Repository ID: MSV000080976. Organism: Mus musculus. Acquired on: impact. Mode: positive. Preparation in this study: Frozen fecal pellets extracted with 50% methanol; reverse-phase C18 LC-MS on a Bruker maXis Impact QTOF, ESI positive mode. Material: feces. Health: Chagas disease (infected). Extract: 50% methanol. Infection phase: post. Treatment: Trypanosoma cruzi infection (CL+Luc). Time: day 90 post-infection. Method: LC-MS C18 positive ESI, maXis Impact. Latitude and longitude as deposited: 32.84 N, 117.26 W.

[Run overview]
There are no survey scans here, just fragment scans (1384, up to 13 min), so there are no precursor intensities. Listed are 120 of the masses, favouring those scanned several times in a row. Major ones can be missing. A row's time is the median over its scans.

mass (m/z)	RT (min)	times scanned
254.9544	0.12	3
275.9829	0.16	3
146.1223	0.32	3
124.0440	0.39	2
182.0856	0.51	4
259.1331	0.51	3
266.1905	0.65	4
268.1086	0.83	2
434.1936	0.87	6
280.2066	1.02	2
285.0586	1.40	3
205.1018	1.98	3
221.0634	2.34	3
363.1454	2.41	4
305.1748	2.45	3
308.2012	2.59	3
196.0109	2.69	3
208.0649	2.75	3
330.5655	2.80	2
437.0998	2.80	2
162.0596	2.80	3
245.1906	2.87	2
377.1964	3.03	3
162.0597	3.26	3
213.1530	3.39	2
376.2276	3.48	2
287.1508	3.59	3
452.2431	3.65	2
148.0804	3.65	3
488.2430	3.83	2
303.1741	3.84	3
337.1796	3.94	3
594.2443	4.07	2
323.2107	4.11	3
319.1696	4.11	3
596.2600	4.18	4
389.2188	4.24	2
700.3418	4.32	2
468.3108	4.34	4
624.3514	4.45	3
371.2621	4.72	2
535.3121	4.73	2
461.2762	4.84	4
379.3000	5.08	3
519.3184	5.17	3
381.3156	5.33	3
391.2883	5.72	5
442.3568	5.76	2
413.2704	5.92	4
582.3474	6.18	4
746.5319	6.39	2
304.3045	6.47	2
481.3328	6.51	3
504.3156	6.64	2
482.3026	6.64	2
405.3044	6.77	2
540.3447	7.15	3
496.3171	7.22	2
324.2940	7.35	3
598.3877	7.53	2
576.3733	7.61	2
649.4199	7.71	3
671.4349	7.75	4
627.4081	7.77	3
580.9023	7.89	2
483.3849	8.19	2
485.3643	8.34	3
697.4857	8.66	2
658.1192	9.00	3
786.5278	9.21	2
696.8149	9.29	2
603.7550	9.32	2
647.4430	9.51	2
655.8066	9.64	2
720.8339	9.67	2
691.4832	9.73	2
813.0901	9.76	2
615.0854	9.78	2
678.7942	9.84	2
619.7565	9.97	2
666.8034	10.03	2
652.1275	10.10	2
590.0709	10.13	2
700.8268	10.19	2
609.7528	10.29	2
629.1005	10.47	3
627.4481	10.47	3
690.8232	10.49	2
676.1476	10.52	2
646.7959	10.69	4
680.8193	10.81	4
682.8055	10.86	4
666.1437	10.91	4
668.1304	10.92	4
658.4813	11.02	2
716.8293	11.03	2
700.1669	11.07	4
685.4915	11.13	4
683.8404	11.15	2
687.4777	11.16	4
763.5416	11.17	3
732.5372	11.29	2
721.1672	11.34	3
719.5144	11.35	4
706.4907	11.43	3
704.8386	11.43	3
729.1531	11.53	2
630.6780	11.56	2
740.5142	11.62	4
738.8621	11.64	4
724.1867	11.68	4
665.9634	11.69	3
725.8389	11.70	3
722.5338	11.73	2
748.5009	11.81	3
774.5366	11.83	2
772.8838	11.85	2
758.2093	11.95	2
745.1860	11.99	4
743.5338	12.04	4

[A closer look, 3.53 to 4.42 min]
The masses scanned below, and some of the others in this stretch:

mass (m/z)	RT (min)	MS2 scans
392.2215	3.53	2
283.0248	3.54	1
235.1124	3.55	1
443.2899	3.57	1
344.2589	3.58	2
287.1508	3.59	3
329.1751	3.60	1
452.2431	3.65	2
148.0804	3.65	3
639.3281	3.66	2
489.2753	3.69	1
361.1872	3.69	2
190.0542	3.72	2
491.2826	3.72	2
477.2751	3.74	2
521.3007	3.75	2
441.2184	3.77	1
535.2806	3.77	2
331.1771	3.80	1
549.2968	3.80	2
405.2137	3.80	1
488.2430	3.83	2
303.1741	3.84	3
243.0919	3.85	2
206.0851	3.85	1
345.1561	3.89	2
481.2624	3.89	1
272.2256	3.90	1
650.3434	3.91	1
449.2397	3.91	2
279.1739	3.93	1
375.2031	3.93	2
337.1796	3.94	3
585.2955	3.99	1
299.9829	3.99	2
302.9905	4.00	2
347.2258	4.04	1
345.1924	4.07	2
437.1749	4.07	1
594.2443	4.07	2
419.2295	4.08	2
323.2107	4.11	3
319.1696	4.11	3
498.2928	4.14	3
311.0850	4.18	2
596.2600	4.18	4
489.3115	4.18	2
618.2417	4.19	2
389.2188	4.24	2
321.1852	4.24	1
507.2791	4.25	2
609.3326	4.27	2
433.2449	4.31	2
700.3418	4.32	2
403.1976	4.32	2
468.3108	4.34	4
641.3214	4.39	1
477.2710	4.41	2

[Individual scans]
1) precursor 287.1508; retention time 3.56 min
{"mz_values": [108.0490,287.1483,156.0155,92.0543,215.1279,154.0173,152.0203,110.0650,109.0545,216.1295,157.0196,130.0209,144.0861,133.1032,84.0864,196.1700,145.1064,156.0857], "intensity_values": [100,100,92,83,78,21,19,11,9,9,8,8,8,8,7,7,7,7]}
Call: Ion formula probably C12H24NaO6+. A better scan would help confirm this. Some main peaks are unassigned, so the spectrum may be mixed.

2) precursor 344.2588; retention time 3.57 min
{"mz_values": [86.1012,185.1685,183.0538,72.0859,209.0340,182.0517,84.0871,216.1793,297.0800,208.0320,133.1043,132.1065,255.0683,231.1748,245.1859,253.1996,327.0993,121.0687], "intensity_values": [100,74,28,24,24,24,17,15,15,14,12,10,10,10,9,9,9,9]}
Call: Ion formula probably C17H34N3O4+. A better scan would help confirm this. Some main peaks are unassigned, so the spectrum may be mixed.

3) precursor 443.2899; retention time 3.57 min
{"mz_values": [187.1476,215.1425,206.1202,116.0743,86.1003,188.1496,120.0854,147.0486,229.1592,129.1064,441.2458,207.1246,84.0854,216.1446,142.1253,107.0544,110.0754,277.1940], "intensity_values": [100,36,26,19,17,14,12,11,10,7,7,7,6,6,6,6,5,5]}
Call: Ion formula probably C21H39N4O6+. A better scan would help confirm this.
Annotated peaks: 277.1940: C16H25N2O2+; 229.1592: C16H21O+; 206.1202: C12H16NO2+; 187.1476: C14H19+

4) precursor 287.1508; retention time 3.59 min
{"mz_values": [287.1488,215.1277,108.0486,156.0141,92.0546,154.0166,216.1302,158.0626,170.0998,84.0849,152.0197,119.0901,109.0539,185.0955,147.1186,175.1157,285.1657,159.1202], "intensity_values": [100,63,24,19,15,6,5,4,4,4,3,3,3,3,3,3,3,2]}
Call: C12H24NaO6+; most likely C12H24O6 as [M+Na]+. No structure assigned. A better scan would help confirm this.
Annotated peaks: 287.1488: precursor; 147.1186: C11H15+
Candidates for C12H24O6 [M+Na]+, with the chance of each: 0.39 3-[2-[2-(2-propoxyethoxy)ethoxy]ethoxy]propanoic acid, CCCOCCOCCOCCOCCC(=O)O; 0.61 none of these

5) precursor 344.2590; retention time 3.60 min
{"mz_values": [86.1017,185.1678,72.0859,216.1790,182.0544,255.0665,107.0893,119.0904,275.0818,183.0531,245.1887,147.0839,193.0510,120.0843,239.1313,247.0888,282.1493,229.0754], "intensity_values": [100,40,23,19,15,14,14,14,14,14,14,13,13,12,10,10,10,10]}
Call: Ion formula probably C17H34N3O4+. A better scan would help confirm this. Some main peaks are unassigned, so the spectrum may be mixed.

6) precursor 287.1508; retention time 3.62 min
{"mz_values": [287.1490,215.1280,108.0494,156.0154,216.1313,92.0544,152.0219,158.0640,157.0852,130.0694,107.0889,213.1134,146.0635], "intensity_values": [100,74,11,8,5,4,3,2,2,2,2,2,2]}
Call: C12H24NaO6+; most likely C12H24O6 as [M+Na]+. No structure assigned. Likely class: Carboxylic acids and derivatives. A better scan would help confirm this.
Candidates for C12H24O6 [M+Na]+, with the chance of each: 0.35 3-[2-[2-(2-propoxyethoxy)ethoxy]ethoxy]propanoic acid, CCCOCCOCCOCCOCCC(=O)O; 0.65 none of these

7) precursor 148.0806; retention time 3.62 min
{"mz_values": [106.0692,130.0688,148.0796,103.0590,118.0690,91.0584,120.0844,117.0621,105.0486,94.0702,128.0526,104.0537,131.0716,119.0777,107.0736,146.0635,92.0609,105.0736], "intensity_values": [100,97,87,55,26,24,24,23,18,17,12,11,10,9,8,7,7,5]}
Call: Ion formula probably C6H14NOS+. A better scan would help confirm this.
Annotated peaks: 148.0796: precursor; 130.0688: C6H12NS+ (loss of H2O); 120.0844: C5H14NS+ (loss of CO); 118.0690: C5H12NS+ (loss of CH2O); 106.0692: C4H12NS+ (loss of C2H2O); 105.0736: C5H13S+ (loss of HNCO); 104.0537: C4H10NS+ (loss of C2H4O); 103.0590: C5H11S+ (loss of CH3NO); 91.0584: C4H11S+ (loss of C2H3NO)

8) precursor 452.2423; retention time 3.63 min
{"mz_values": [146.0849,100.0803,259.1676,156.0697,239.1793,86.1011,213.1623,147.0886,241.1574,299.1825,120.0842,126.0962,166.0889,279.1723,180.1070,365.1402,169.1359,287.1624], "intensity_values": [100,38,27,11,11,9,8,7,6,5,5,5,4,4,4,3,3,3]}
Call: C22H34N3O7+; most likely C22H33N3O7 as [M+H]+. No structure assigned. Likely class: Carboxylic acids and derivatives.
Annotated peaks: 299.1825: C11H27N2O7+; 279.1723: C15H23N2O3+; 259.1676: C12H23N2O4+; 241.1574: C12H21N2O3+; 239.1793: C18H23+; 213.1623: C11H21N2O2+

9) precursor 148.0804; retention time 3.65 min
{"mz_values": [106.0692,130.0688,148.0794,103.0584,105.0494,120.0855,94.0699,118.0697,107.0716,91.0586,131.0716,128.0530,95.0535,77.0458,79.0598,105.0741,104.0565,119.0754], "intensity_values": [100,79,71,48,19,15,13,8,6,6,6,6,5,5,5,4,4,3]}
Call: C6H14NOS+; most likely C6H13NOS as [M+H]+. No structure assigned. A better scan would help confirm this.
Annotated peaks: 148.0794: precursor; 130.0688: C6H12NS+ (loss of H2O); 120.0855: C5H14NS+ (loss of CO); 118.0697: C5H12NS+ (loss of CH2O); 106.0692: C4H12NS+ (loss of C2H2O); 105.0741: C5H13S+ (loss of HNCO); 103.0584: C5H11S+ (loss of CH3NO); 91.0586: C4H11S+ (loss of C2H3NO)

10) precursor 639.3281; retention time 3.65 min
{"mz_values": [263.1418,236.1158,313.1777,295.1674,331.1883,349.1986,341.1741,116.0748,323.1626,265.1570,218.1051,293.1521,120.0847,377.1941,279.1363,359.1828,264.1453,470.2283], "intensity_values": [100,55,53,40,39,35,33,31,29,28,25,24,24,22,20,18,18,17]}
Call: Ion formula probably C30H47N4O11+.
Annotated peaks: 377.1941: C16H29N2O8+; 331.1883: C15H27N2O6+; 323.1626: C16H23N2O5+; 313.1777: C15H25N2O5+; 295.1674: C15H23N2O4+; 293.1521: C15H21N2O4+; 279.1363: C14H19N2O4+; 265.1570: C14H21N2O3+; 263.1418: C14H19N2O3+; 236.1158: C9H18NO6+; 218.1051: C9H16NO5+
Candidates for C30H46N4O11 [M+H]+, with the chance of each: 0.14 CC(C)CC(NC(=O)C(NCC(=O)C(O)C(O)C(O)CO)C(C)O)C(=O)NC(Cc1ccccc1)C(=O)N1CCCC1C(=O)O (in silico); 0.86 none of these

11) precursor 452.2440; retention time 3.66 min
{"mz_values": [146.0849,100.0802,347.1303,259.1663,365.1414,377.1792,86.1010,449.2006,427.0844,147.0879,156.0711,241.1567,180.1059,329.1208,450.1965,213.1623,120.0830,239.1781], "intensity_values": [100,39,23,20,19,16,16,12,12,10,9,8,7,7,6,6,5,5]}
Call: Ion formula C22H34N3O7+; adduct and structure open. A better scan would help confirm this. Some main peaks are unassigned, so the spectrum may be mixed.

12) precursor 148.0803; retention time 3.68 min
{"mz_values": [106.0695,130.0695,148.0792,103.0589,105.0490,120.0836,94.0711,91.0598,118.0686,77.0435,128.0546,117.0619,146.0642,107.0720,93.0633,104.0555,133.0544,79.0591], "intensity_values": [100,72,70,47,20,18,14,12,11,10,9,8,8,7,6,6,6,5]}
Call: Ion formula probably C6H14NOS+. A better scan would help confirm this.
Annotated peaks: 148.0792: precursor; 130.0695: C6H12NS+ (loss of H2O); 120.0836: C5H14NS+ (loss of CO); 118.0686: C5H12NS+ (loss of CH2O); 106.0695: C4H12NS+ (loss of C2H2O); 103.0589: C5H11S+ (loss of CH3NO); 77.0435: C3H9S+ (loss of C3H5NO)

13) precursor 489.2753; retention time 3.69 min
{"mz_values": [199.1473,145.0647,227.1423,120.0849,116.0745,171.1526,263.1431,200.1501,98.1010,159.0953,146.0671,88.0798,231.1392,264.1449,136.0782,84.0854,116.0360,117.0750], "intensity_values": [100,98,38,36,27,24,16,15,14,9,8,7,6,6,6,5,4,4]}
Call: Ion formula probably C25H37N4O6+.

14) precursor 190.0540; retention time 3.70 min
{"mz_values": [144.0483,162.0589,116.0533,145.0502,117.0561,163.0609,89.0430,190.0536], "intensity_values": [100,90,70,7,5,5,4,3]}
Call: Reads as metal adduct ion.

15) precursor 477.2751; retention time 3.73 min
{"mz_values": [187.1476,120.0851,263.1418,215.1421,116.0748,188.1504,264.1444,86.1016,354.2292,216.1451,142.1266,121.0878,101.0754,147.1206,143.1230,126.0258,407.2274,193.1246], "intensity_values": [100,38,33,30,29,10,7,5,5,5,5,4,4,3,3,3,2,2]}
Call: C24H37N4O6+; most likely C24H36N4O6 as [M+H]+. No structure assigned. A better scan would help confirm this.
Annotated peaks: 354.2292: C19H32NO5+; 263.1418: C14H19N2O3+; 215.1421: C10H19N2O3+; 187.1476: C14H19+
Candidates for C24H36N4O6 [M+H]+, with the chance of each: 0.06 CC(C)CC(NC(=O)C(N)C(C)O)C(=O)NC(Cc1ccccc1)C(=O)N1CCCC1C(=O)O (in silico); 0.05 CCC(C)C(NC(=O)C(N)C(C)O)C(=O)NC(Cc1ccccc1)C(=O)N1CCCC1C(=O)O (in silico); 0.89 none of these

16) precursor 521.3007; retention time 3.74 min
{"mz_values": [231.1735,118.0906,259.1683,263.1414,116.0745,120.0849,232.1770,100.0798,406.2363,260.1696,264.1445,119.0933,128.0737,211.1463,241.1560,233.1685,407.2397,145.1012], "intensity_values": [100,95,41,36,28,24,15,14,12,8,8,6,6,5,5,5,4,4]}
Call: C26H41N4O7+; most likely C26H40N4O7 as [M+H]+. No structure assigned. Likely class: Carboxylic acids and derivatives. A better scan would help confirm this.
Annotated peaks: 406.2363: C21H32N3O5+; 263.1414: C14H19N2O3+; 259.1683: C12H23N2O4+; 241.1560: C12H21N2O3+; 231.1735: C11H23N2O3+; 211.1463: C11H19N2O2+

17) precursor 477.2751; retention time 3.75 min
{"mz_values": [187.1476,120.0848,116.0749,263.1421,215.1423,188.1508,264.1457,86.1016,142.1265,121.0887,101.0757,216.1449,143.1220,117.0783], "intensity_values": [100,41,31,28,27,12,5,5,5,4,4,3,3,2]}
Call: C24H37N4O6+; most likely C24H36N4O6 as [M+H]+. No structure assigned. A better scan would help confirm this.
Annotated peaks: 263.1421: C14H19N2O3+; 187.1476: C14H19+
Candidates for C24H36N4O6 [M+H]+, with the chance of each: 0.07 CC(C)CC(NC(=O)C(N)C(C)O)C(=O)NC(Cc1ccccc1)C(=O)N1CCCC1C(=O)O (in silico); 0.05 CCC(C)C(NC(=O)C(N)C(C)O)C(=O)NC(Cc1ccccc1)C(=O)N1CCCC1C(=O)O (in silico); 0.88 none of these

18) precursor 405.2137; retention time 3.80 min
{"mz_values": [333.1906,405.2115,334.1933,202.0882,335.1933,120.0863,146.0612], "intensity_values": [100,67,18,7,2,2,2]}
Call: C17H34NaO9+; most likely C17H34O9 as [M+Na]+. No structure assigned.
Candidates for C17H34O9 [M+Na]+, with the chance of each: 0.24 CCOCCOCCOCCOCCOCCOCCOCCC(=O)O; 0.76 none of these

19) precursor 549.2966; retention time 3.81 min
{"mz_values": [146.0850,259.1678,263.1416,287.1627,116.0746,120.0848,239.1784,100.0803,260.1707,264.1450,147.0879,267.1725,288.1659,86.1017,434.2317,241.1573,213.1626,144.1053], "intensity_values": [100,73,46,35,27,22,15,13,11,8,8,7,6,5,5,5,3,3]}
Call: Ion formula probably C27H41N4O8+.
Annotated peaks: 434.2317: C22H32N3O6+; 287.1627: C13H23N2O5+; 267.1725: C14H23N2O3+; 263.1416: C14H19N2O3+; 259.1678: C12H23N2O4+; 241.1573: C12H21N2O3+; 239.1784: C13H23N2O2+

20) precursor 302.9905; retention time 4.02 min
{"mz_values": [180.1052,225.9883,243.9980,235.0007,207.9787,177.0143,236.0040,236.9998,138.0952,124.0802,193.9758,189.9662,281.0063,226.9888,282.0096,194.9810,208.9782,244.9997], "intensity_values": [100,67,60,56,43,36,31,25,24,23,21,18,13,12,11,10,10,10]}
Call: No formula scored well. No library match.

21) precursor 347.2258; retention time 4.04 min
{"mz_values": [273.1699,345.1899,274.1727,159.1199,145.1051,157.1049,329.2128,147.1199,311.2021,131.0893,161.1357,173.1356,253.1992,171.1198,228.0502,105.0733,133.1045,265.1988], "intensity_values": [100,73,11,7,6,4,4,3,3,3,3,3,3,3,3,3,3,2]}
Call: Ion formula probably C21H31O4+. A better scan would help confirm this. Some main peaks are unassigned, so the spectrum may be mixed.

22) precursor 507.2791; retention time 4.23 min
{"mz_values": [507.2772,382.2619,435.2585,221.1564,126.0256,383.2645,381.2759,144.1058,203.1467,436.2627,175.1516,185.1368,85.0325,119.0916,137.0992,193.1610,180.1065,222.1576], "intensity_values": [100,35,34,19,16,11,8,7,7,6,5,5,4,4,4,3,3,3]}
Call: Ion formula probably C23H43N2O8S+.
Annotated peaks: 507.2772: precursor; 435.2585: C20H39N2O6S+ (loss of C3H4O2); 381.2759: C21H37N2O4+; 203.1467: C11H23OS+; 193.1610: C13H21O+; 185.1368: C11H21S+; 180.1065: C7H18NO2S+

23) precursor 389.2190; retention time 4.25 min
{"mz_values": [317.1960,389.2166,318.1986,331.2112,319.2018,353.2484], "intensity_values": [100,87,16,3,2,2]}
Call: Ion formula probably C17H34NaO8+.
Candidates for C17H34O8 [M+Na]+, with the chance of each: 0.37 CCCCOCCOCCOCCOCCOCCOCCC(=O)O; 0.63 none of these

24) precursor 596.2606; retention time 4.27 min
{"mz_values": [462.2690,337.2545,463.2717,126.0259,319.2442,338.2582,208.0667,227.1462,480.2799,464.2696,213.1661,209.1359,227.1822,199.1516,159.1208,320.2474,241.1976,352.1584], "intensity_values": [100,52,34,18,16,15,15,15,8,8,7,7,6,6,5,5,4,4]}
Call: Tentatively 3-Sulfocholyltaurine, CC(CCC(=O)NCCS(=O)(=O)O)C1CCC2C3C(O)CC4CC(OS(=O)(=O)O)CCC4(C)C3CC(O)C12C or a related isomer (C26H45NO10S2, [M+H]+). Likely class: Steroids and steroid derivatives.
Annotated peaks: 462.2690: C22H40NO9+; 337.2545: C24H33O+; 319.2442: C24H31+; 241.1976: C18H25+; 213.1661: C16H21+; 209.1359: C13H21S+; 208.0667: C7H14NO4S+; 199.1516: C12H23S+; 159.1208: C9H19S+
Candidates for C26H45NO10S2 [M+H]+, with the chance of each: 0.40 3-Sulfocholyltaurine, CC(CCC(=O)NCCS(=O)(=O)O)C1CCC2C3C(O)CC4CC(OS(=O)(=O)O)CCC4(C)C3CC(O)C12C; 0.13 CC(CCC(=O)NCCS(=O)(=O)O)C1CCC2C3C(OS(=O)(=O)O)CC4CC(O)CCC4(C)C3CC(O)C12C; 0.06 CC(CCC(=O)NCCS(=O)(=O)O)C1CCC2C3C(OS(=O)(=O)O)C(O)C4CC(O)CCC4(C)C3CCC12C; 0.41 none of these

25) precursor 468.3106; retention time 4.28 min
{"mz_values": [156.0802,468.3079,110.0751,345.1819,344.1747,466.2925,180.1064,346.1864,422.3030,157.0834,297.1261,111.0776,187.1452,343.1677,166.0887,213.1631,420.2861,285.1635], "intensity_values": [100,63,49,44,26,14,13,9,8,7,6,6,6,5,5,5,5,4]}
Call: Ion formula probably C24H42N3O6+. A better scan would help confirm this.

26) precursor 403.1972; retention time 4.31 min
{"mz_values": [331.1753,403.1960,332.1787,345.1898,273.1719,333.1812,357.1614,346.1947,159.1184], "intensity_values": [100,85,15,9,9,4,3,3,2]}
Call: C17H32NaO9+; most likely C17H32O9 as [M+Na]+. No structure assigned. Likely class: Carboxylic acids and derivatives.
Annotated peaks: 403.1960: precursor; 273.1719: C14H25O5+
Candidates for C17H32O9 [M+Na]+, with the chance of each: 0.21 C=CCOCCOCCOCCOCCOCCOCCOCC(=O)O; 0.13 C=COCCOCCOCCOCCOCCOCCOCCC(=O)O; 0.04 C=CC(=O)OCCOCCOCCOCCOCCOCCOCCO; 0.62 none of these

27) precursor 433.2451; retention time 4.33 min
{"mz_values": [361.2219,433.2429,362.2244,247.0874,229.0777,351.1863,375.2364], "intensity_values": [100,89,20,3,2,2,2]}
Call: C19H38NaO9+; most likely C19H38O9 as [M+Na]+. No structure assigned. Likely class: Carboxylic acids and derivatives.
Candidates for C19H38O9 [M+Na]+, with the chance of each: 0.23 CCCCOCCOCCOCCOCCOCCOCCOCCC(=O)O; 0.77 none of these

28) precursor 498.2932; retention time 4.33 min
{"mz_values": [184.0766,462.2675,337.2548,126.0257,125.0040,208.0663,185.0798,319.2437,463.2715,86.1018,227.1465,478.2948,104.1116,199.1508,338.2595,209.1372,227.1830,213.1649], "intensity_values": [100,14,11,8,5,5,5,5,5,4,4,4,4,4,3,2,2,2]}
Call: No formula scored well. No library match.

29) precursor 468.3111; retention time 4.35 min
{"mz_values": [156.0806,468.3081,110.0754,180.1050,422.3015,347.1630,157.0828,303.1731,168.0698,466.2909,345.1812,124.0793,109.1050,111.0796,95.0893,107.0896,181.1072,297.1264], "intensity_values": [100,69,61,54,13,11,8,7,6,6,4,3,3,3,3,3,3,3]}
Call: Ion formula C24H42N3O6+; adduct and structure open. A better scan would help confirm this.

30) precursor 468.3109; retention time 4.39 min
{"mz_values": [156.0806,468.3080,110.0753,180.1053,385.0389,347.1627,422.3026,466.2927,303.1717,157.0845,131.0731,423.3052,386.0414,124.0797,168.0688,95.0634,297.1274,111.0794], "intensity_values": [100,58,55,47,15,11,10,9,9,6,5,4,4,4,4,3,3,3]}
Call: Ion formula probably C24H42N3O6+. A better scan would help confirm this.

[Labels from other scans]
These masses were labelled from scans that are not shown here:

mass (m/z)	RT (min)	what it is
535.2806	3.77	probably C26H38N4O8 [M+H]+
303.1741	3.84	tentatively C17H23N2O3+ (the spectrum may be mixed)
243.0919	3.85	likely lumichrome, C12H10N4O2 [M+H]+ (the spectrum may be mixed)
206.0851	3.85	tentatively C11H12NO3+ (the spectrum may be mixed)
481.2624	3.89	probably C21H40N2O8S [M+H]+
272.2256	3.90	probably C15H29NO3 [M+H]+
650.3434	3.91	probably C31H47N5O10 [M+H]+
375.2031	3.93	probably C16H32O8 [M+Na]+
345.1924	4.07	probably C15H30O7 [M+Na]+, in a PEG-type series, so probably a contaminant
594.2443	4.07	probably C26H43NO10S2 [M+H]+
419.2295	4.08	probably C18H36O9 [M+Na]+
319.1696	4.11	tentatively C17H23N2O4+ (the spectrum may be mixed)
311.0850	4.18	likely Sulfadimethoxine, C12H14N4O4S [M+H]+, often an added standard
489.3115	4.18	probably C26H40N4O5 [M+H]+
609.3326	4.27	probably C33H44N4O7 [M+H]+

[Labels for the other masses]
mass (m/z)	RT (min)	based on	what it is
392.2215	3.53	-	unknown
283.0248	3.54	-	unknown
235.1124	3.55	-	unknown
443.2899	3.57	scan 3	tentatively C21H39N4O6+
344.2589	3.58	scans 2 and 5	tentatively C17H34N3O4+ (the spectrum may be mixed)
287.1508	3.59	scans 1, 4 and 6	probably C12H24O6 [M+Na]+
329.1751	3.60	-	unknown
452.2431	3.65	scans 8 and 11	probably C22H33N3O7 [M+H]+
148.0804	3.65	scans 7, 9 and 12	probably C6H13NOS [M+H]+
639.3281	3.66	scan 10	tentatively C30H47N4O11+
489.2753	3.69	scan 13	tentatively C25H37N4O6+
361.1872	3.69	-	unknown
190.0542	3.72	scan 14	probably a metal adduct ion
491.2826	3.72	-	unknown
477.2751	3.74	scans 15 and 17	probably C24H36N4O6 [M+H]+
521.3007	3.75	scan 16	probably C26H40N4O7 [M+H]+
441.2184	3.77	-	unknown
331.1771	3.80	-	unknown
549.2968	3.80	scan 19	tentatively C27H41N4O8+
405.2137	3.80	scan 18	probably C17H34O9 [M+Na]+
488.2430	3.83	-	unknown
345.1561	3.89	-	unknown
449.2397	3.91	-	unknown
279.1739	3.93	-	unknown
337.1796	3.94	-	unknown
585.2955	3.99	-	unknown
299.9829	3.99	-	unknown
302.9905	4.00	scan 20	unknown
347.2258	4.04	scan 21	tentatively C21H31O4+ (the spectrum may be mixed)
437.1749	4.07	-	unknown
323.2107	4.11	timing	probably [M+H]+ of the molecule that gives 345.1924 (C15H30O7), in a PEG-type series, so probably a contaminant
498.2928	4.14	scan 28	unknown
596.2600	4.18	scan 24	tentatively 3-Sulfocholyltaurine or an isomer, C26H45NO10S2 [M+H]+
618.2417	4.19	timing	probably [M+Na]+ of the molecule that gives 596.2600 (tentatively 3-Sulfocholyltaurine or an isomer)
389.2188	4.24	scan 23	tentatively C17H34NaO8+, in a PEG-type series, so probably a contaminant
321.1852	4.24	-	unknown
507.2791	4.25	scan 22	tentatively C23H43N2O8S+
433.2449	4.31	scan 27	probably C19H38O9 [M+Na]+, in a PEG-type series, so probably a contaminant
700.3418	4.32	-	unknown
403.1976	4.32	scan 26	probably C17H32O9 [M+Na]+
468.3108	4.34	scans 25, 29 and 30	tentatively C24H42N3O6+
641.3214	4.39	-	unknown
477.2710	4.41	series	probably a PEG-type polymer or detergent, one of a series with steps of C2H4O

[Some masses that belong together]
- At 4.07 min, 2 masses probably come from one molecule, C15H30O7, in a PEG-type series, so probably a contaminant: 345.1924 [M+Na]+ and 323.2107 [M+H]+.
- At 4.18 min, 2 masses probably come from one molecule, tentatively 3-Sulfocholyltaurine or an isomer (C26H45NO10S2): 596.2600 [M+H]+ and 618.2417 [M+Na]+.